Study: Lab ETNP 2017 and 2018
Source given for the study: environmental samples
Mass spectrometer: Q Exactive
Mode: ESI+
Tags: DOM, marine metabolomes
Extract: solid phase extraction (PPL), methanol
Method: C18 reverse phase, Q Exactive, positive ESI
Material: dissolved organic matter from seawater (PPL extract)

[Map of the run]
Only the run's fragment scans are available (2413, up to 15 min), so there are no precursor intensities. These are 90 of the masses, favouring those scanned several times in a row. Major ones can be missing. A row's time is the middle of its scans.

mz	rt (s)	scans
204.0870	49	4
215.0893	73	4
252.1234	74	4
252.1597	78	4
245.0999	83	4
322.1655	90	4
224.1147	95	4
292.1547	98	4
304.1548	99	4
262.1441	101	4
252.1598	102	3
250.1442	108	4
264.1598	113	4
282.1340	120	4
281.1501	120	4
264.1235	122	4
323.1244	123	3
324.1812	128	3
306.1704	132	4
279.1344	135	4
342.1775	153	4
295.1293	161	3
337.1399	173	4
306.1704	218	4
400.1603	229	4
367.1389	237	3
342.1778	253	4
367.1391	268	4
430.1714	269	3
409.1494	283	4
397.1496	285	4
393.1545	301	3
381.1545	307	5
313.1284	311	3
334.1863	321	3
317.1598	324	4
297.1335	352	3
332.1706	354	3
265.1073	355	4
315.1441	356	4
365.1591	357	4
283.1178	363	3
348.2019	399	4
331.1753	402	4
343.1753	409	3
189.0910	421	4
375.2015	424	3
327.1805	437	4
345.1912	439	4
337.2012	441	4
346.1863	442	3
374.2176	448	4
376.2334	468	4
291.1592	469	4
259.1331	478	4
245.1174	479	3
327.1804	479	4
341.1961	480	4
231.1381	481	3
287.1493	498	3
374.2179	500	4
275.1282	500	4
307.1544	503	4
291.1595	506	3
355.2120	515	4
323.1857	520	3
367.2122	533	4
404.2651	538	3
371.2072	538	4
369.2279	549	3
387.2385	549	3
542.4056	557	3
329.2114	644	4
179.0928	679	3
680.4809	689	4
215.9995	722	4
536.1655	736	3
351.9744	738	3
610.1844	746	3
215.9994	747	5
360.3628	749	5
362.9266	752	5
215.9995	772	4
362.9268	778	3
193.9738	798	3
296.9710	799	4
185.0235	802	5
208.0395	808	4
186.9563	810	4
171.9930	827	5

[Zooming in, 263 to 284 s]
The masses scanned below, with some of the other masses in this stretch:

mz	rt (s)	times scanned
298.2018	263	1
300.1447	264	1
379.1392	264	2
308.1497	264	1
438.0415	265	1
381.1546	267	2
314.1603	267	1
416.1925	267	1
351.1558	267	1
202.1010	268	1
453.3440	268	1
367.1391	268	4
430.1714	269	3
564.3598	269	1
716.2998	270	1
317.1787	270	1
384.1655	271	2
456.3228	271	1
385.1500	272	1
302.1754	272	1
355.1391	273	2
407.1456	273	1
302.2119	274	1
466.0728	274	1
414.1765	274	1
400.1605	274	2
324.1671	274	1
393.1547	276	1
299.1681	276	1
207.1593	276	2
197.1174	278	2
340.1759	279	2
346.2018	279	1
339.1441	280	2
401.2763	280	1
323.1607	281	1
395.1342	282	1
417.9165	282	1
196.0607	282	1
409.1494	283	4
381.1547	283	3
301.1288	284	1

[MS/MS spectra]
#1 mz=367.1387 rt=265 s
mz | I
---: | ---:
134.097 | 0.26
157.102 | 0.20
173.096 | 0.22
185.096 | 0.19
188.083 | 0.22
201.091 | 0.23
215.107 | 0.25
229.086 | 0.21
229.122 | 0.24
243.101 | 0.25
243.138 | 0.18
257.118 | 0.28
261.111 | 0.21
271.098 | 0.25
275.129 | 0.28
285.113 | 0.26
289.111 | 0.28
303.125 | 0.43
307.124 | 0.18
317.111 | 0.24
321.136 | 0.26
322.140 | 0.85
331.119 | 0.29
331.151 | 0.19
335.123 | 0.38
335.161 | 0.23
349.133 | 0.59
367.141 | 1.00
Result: C18H23O8+; most likely C18H22O8 as [M+H]+. No structure assigned.

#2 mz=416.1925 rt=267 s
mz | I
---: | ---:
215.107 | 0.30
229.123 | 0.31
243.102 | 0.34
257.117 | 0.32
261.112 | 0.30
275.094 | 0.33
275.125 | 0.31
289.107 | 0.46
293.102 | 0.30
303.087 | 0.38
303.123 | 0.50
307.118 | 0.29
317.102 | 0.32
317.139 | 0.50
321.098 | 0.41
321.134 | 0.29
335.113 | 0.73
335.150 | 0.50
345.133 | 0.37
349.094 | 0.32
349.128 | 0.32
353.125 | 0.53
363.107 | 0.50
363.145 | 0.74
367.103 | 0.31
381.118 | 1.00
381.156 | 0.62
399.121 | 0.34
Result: C19H30NO9+; most likely C19H26O9 as [M+NH4]+. No structure assigned.
Peak assignments: 215.107 = C14H15O2+ | 257.117 = C16H17O3+ | 289.107 = C16H17O5+ | 303.087 = C16H15O6+ | 303.123 = C17H19O5+ | 307.118 = C16H19O6+ | 317.102 = C17H17O6+ | 317.139 = C18H21O5+ | 321.098 = C16H17O7+ | 321.134 = C17H21O6+ | 335.113 = C17H19O7+ | 335.150 = C18H23O6+ | 345.133 = C19H21O6+ | 349.128 = C18H21O7+ | 353.125 = C17H21O8+ | 363.145 = C19H23O7+ loss of 2 H2O + NH3

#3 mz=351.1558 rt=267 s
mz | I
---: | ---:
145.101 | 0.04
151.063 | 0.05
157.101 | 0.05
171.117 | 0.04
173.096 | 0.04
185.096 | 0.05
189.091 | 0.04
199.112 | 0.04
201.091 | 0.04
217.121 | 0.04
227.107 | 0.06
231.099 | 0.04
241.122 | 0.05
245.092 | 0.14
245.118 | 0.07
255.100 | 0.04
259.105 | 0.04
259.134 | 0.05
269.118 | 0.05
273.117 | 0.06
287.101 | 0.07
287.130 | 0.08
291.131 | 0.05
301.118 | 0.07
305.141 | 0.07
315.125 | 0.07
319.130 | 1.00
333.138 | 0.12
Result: Best ion formula, uncertain: C17H23N2O6+.
Peak assignments: 157.101 = C12H13+ loss of C5H10N2O6 | 171.117 = C13H15+ loss of C4H8N2O6 | 173.096 = C12H13O+ loss of C5H10N2O5 | 185.096 = C13H13O+ loss of C4H10N2O5 | 189.091 = C12H13O2+ loss of C5H10N2O4 | 199.112 = C14H15O+ loss of C3H8N2O5 | 201.091 = C13H13O2+ loss of C4H10N2O4 | 227.107 = C15H15O2+ loss of C2H8N2O4 | 241.122 = C16H17O2+ loss of CH6N2O4 | 245.092 = C13H13N2O3+ loss of C4H10O3 | 245.118 = C15H17O3+ loss of C2H6N2O3 | 259.134 = C16H19O3+ loss of CH4N2O3 | 301.118 = C16H17N2O4+ | 319.130 = C16H19N2O5+ loss of CH4O

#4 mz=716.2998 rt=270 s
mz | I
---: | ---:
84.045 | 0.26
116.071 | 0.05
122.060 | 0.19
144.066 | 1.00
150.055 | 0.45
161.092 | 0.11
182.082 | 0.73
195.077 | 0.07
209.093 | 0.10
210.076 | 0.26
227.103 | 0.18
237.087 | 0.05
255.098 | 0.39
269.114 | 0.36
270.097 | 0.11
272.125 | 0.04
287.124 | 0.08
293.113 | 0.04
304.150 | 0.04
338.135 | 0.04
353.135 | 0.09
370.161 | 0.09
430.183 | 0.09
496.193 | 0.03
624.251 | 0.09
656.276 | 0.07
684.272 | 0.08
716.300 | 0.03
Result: Best ion formula, uncertain: C30H46N5O15+.
Peak assignments: 84.045 = C4H6NO+ | 116.071 = C5H10NO2+ | 122.060 = C7H8NO+ | 144.066 = C6H10NO3+ | 150.055 = C8H8NO2+ | 161.092 = C6H13N2O3+ | 182.082 = C9H12NO3+ | 195.077 = C9H11N2O3+ | 209.093 = C10H13N2O3+ | 210.076 = C10H12NO4+ | 227.103 = C10H15N2O4+ | 237.087 = C11H13N2O4+ | 255.098 = C11H15N2O5+ | 269.114 = C12H17N2O5+ | 270.097 = C12H16NO6+ | 272.125 = C11H18N3O5+ | 287.124 = C12H19N2O6+ | 293.113 = C14H17N2O5+ | 304.150 = C12H22N3O6+ | 353.135 = C16H21N2O7+ | 370.161 = C16H24N3O7+ | 430.183 = C18H28N3O9+ | 624.251 = C27H38N5O12+ loss of C3H8O3 | 656.276 = C28H42N5O13+ loss of C2H4O2 | 684.272 = C29H42N5O14+ loss of CH4O | 716.300 = precursor

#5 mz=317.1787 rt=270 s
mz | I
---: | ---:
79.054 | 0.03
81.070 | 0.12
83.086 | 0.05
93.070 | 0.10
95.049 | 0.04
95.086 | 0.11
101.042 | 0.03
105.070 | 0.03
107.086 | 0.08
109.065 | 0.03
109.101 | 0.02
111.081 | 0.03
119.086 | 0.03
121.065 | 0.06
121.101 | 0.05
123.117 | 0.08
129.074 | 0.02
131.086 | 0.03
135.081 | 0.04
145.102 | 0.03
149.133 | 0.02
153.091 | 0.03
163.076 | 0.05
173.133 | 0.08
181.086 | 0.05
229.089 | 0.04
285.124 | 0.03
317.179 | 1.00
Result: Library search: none. Tentative formulas, best first: C16H29O4S+, score 0.33. Low-mass fragments fit 173.133 C13H17+, 153.091 C9H13O2+, 149.133 C11H17+, 145.102 C11H13+, 131.086 C10H11+, 123.117 C9H15+, 121.101 C9H13+, 119.086 C9H11+, 111.081 C7H11O+, 109.101 C8H13+, 109.065 C7H9O+, 107.086 C8H11+, 105.070 C8H9+, 95.086 C7H11+, 95.049 C6H7O+, 93.070 C7H9+, 83.086 C6H11+, 81.070 C6H9+, 79.054 C6H7+.

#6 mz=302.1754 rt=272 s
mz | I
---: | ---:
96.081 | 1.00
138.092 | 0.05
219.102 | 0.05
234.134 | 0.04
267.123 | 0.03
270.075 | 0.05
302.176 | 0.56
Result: Best ion formula, uncertain: C18H24NO3+.
Peak assignments: 96.081 = C6H10N+ | 138.092 = C8H12NO+ loss of C10H12O2 | 219.102 = C13H15O3+ loss of C5H9N | 302.176 = precursor

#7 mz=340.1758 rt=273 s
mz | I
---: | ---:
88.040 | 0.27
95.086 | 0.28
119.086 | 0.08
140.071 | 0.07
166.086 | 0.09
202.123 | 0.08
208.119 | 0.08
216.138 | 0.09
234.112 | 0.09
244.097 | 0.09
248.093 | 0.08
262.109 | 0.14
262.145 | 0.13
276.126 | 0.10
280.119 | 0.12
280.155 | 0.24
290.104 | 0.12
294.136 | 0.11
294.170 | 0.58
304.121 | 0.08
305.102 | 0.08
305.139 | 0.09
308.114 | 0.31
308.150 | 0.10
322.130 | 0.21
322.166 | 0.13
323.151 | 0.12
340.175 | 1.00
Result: C17H26NO6+; most likely C17H25NO6 as [M+H]+. No structure assigned.
Peak assignments: 88.040 = C3H6NO2+ | 95.086 = C7H11+ | 119.086 = C9H11+ | 140.071 = C7H10NO2+ | 166.086 = C9H12NO2+ loss of C8H14O4 | 202.123 = C13H16NO+ loss of C4H10O5 | 208.119 = C8H18NO5+ loss of C9H8O | 216.138 = C14H18NO+ loss of C3H8O5 | 234.112 = C13H16NO3+ loss of C4H10O3 | 244.097 = C14H14NO3+ | 262.109 = C14H16NO4+ | 262.145 = C15H20NO3+ loss of C2H6O3 | 280.119 = C14H18NO5+ loss of C3H8O | 280.155 = C15H22NO4+ loss of C2H4O2 | 294.170 = C16H24NO4+ loss of CH2O2 | 305.139 = C17H21O5+ loss of H2O + NH3 | 308.150 = C16H22NO5+ loss of CH4O | 322.166 = C17H24NO5+ loss of H2O | 340.175 = precursor

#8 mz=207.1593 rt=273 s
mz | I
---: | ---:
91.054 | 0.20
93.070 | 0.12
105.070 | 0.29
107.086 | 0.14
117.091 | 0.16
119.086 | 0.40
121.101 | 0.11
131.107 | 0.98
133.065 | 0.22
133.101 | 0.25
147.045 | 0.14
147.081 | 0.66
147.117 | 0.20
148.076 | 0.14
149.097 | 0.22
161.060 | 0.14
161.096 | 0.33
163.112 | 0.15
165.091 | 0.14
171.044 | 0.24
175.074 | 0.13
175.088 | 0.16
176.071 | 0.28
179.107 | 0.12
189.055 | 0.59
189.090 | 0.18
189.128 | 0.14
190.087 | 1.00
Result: C10H23O4+; most likely C10H22O4 as [M+H]+. No structure assigned. Some main peaks are unassigned, so the spectrum may be mixed.

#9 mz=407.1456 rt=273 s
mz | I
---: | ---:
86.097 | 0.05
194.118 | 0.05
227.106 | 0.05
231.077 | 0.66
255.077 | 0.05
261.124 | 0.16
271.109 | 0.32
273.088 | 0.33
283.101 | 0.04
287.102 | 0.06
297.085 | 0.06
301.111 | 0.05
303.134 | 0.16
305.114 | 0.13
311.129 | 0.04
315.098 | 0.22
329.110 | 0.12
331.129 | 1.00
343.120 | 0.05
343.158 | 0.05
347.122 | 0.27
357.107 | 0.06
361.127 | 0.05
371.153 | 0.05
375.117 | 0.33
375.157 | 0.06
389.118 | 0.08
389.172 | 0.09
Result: Best ion formula, uncertain: C19H23N2O8+.
Peak assignments: 86.097 = C5H12N+ | 194.118 = C11H16NO2+ | 231.077 = C12H11N2O3+ loss of C7H12O5 | 255.077 = C14H11N2O3+ loss of C5H12O5 | 261.124 = C14H17N2O3+ loss of C5H6O5 | 271.109 = C15H15N2O3+ loss of C4H8O5 | 273.088 = C14H13N2O4+ loss of C5H10O4 | 303.134 = C16H19N2O4+ loss of C3H4O4 | 305.114 = C15H17N2O5+ loss of C4H6O3 | 315.098 = C16H15N2O5+ loss of C3H8O3 | 329.110 = C14H19NO8+• | 331.129 = C17H19N2O5+ loss of C2H4O3

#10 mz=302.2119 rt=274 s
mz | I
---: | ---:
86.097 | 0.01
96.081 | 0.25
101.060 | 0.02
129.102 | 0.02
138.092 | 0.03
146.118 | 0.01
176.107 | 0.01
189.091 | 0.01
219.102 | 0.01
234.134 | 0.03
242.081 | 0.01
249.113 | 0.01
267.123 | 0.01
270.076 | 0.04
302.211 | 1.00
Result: Best ion formula, uncertain: C19H28NO2+.
Peak assignments: 86.097 = C5H12N+ | 96.081 = C6H10N+ | 101.060 = C5H9O2+ | 138.092 = C8H12NO+ loss of C11H16O | 146.118 = C7H16NO2+ loss of C12H12 | 302.211 = precursor

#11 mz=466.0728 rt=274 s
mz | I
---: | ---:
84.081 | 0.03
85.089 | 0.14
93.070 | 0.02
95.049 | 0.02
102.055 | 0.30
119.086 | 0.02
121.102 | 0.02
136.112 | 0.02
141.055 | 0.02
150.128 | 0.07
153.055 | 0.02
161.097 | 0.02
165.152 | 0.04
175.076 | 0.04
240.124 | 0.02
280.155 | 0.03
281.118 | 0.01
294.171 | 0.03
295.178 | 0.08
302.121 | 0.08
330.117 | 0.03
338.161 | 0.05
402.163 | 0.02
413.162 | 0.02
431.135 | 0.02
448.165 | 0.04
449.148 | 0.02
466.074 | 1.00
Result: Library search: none. Formula: undetermined. Low-mass fragments fit 153.055 C8H9O3+, 150.128 C10H16N+, 141.055 C7H9O3+, 136.112 C9H14N+, 121.102 C9H13+, 119.086 C9H11+, 102.055 C4H8NO2+, 95.049 C6H7O+, 93.070 C7H9+, 84.081 C5H10N+.

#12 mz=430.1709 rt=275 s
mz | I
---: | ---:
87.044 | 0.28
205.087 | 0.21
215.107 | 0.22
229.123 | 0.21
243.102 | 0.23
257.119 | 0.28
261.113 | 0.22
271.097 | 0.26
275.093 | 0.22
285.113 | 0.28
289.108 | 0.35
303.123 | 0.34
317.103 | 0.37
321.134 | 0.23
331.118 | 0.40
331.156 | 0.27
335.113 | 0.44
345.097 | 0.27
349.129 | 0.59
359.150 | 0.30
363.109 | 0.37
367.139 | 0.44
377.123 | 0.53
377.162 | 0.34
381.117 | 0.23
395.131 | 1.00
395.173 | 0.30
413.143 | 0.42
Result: C19H28NO10+; most likely C19H24O10 as [M+NH4]+. No structure assigned.
Peak assignments: 87.044 = C4H7O2+ | 215.107 = C14H15O2+ | 229.123 = C15H17O2+ | 261.113 = C15H17O4+ loss of C4H11NO6 | 271.097 = C16H15O4+ | 285.113 = C17H17O4+ | 289.108 = C16H17O5+ | 303.123 = C17H19O5+ | 317.103 = C17H17O6+ | 321.134 = C17H21O6+ loss of C2H7NO4 | 331.118 = C18H19O6+ | 335.113 = C17H19O7+ | 345.097 = C18H17O7+ | 349.129 = C18H21O7+ | 363.109 = C18H19O8+ | 367.139 = C18H23O8+ loss of CH5NO2 | 377.123 = C19H21O8+ loss of 2 H2O + NH3

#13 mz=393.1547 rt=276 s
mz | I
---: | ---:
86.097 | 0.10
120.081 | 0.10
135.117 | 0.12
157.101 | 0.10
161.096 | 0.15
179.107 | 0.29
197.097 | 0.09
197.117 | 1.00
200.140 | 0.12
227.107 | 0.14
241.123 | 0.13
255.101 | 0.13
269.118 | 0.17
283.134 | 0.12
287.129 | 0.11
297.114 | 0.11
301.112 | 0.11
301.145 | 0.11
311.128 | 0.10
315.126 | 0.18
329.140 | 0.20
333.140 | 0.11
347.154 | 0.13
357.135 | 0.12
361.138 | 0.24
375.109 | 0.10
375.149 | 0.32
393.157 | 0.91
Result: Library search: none. Formula: undetermined. Low-mass fragments fit 157.101 C12H13+, 135.117 C10H15+, 120.081 C8H10N+, 86.097 C5H12N+.

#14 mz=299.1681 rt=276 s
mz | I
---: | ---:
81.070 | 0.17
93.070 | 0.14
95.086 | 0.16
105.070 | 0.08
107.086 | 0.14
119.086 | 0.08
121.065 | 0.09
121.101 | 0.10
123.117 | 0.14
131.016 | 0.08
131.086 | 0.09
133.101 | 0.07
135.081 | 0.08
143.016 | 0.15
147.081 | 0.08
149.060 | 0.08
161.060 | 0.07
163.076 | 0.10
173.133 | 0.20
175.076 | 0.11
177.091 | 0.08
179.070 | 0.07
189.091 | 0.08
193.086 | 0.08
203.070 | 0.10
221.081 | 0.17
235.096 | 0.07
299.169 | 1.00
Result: Best ion formula, uncertain: C16H27O3S+. This scan alone may not settle the call.
Peak assignments: 81.070 = C6H9+ | 93.070 = C7H9+ | 95.086 = C7H11+ | 105.070 = C8H9+ loss of C8H18O3S | 107.086 = C8H11+ loss of C8H16O3S | 119.086 = C9H11+ loss of C7H16O3S | 121.065 = C8H9O+ loss of C8H18O2S | 121.101 = C9H13+ loss of C7H14O3S | 123.117 = C9H15+ loss of C7H12O3S | 131.016 = C5H7O2S+ loss of C11H20O | 131.086 = C10H11+ | 133.101 = C10H13+ loss of C6H14O3S | 135.081 = C9H11O+ loss of C7H16O2S | 143.016 = C6H7O2S+ loss of C10H20O | 147.081 = C10H11O+ | 149.060 = C9H9O2+ | 161.060 = C10H9O2+ | 163.076 = C10H11O2+ | 173.133 = C13H17+ | 177.091 = C11H13O2+ | 179.070 = C10H11O3+ | 193.086 = C11H13O3+ | 299.169 = precursor

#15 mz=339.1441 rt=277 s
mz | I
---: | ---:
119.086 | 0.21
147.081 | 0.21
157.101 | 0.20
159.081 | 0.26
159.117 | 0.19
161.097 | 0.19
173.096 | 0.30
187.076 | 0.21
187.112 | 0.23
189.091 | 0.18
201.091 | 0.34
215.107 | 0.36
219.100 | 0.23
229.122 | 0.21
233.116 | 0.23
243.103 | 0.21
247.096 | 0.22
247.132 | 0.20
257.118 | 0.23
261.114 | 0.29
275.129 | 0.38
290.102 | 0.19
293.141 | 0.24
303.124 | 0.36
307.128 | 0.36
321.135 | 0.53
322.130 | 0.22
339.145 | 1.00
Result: Composition C17H23O7+; not identified further.
Peak assignments: 119.086 = C9H11+ | 147.081 = C10H11O+ loss of C7H12O6 | 157.101 = C12H13+ loss of C5H10O7 | 159.081 = C11H11O+ loss of C6H12O6 | 159.117 = C12H15+ loss of C5H8O7 | 161.097 = C11H13O+ loss of C6H10O6 | 173.096 = C12H13O+ loss of C5H10O6 | 187.076 = C12H11O2+ loss of C5H12O5 | 187.112 = C13H15O+ loss of C4H8O6 | 189.091 = C12H13O2+ loss of C5H10O5 | 201.091 = C13H13O2+ loss of C4H10O5 | 215.107 = C14H15O2+ loss of C3H8O5 | 229.122 = C15H17O2+ loss of C2H6O5 | 243.103 = C15H15O3+ | 247.096 = C14H15O4+ loss of C3H8O3 | 247.132 = C15H19O3+ loss of C2H4O4 | 257.118 = C16H17O3+ | 275.129 = C16H19O4+ loss of CH2O2 + H2O | 303.124 = C17H19O5+ loss of 2 H2O | 339.145 = precursor

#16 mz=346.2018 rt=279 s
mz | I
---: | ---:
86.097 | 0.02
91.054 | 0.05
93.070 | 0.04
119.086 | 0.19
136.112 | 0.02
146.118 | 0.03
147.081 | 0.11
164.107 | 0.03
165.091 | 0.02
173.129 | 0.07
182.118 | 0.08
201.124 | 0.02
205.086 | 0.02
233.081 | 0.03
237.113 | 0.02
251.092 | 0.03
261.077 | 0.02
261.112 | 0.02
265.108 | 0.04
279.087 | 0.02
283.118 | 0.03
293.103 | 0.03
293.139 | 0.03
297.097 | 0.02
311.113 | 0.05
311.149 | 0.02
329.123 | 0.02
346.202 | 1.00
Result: Best ion formula, uncertain: C20H28NO4+.
Peak assignments: 86.097 = C5H12N+ | 91.054 = C7H7+ | 93.070 = C7H9+ | 119.086 = C9H11+ | 136.112 = C9H14N+ | 146.118 = C7H16NO2+ | 147.081 = C10H11O+ loss of C10H17NO3 | 164.107 = C10H14NO+ loss of C10H14O3 | 165.091 = C10H13O2+ loss of C10H15NO2 | 182.118 = C10H16NO2+ loss of C10H12O2 | 205.086 = C12H13O3+ loss of C8H15NO | 233.081 = C13H13O4+ loss of C7H15N | 237.113 = C13H17O4+ loss of C7H11N | 261.112 = C15H17O4+ loss of C5H11N | 346.202 = precursor

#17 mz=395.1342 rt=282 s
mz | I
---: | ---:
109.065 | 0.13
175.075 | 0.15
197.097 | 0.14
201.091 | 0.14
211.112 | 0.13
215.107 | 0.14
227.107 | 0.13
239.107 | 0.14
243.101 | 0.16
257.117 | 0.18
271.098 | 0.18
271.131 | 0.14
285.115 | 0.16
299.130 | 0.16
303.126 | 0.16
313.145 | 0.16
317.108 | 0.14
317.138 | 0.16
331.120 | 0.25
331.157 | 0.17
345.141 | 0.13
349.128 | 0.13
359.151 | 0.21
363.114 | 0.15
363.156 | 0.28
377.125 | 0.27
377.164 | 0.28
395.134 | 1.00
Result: C19H23O9+; most likely C19H22O9 as [M+H]+. No structure assigned.
Peak assignments: 109.065 = C7H9O+ | 175.075 = C11H11O2+ | 197.097 = C14H13O+ loss of C5H10O8 | 201.091 = C13H13O2+ loss of C6H10O7 | 211.112 = C15H15O+ loss of C4H8O8 | 215.107 = C14H15O2+ loss of C5H8O7 | 227.107 = C15H15O2+ loss of C4H8O7 | 239.107 = C16H15O2+ loss of C3H8O7 | 243.101 = C15H15O3+ loss of C4H8O6 | 257.117 = C16H17O3+ loss of C3H6O6 | 271.098 = C16H15O4+ loss of C3H8O5 | 317.138 = C18H21O5+ loss of CH2O4 | 349.128 = C18H21O7+ loss of CH2O2 | 395.134 = precursor

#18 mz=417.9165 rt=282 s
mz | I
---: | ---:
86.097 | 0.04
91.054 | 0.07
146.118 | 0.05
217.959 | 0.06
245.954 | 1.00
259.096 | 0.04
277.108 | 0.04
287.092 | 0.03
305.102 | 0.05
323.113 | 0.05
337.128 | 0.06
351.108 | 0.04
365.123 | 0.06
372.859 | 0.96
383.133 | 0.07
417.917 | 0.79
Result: Reads as inorganic or metal-containing ion.

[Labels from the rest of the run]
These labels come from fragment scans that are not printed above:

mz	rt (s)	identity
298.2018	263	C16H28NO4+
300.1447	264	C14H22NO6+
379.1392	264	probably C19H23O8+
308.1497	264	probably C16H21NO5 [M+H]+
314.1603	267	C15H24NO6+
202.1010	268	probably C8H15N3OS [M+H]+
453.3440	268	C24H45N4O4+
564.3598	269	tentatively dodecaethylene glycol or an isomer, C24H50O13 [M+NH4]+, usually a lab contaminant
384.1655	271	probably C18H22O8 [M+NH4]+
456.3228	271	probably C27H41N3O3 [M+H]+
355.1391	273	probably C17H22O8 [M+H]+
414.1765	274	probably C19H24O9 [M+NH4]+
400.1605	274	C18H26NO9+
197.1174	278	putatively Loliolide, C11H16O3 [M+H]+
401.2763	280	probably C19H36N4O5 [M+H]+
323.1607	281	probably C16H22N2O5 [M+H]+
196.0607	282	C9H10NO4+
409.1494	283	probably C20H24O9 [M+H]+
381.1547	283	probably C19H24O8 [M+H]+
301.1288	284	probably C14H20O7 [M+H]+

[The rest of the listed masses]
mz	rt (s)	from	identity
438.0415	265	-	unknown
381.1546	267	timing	probably [M+H-H2O]+ of the molecule that gives 416.1925 (C19H26O9)
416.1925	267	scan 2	probably C19H26O9 [M+NH4]+
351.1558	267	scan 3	tentatively C17H23N2O6+
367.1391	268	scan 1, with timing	probably [M+H]+ of the molecule that gives 384.1655 (C18H22O8)
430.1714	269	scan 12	probably C19H24O10 [M+NH4]+
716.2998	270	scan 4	tentatively C30H46N5O15+
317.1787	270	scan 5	unknown
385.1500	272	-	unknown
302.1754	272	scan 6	tentatively C18H24NO3+
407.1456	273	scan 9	tentatively C19H23N2O8+
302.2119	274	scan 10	tentatively C19H28NO2+
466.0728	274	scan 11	unknown
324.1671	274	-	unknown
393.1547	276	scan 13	unknown
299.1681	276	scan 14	tentatively C16H27O3S+
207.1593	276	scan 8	probably C10H22O4 [M+H]+ (the spectrum may be mixed)
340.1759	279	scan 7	probably C17H25NO6 [M+H]+
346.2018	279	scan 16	tentatively C20H28NO4+
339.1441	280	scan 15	C17H23O7+
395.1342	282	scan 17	probably C19H22O9 [M+H]+
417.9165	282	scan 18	probably an inorganic or metal-containing ion

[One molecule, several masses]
- At 267 s, 2 masses probably come from one molecule, C19H26O9: 416.1925 [M+NH4]+ and 381.1546 [M+H-H2O]+.
- At 271 s, 2 masses probably come from one molecule, C18H22O8: 384.1655 [M+NH4]+ and 367.1391 [M+H]+.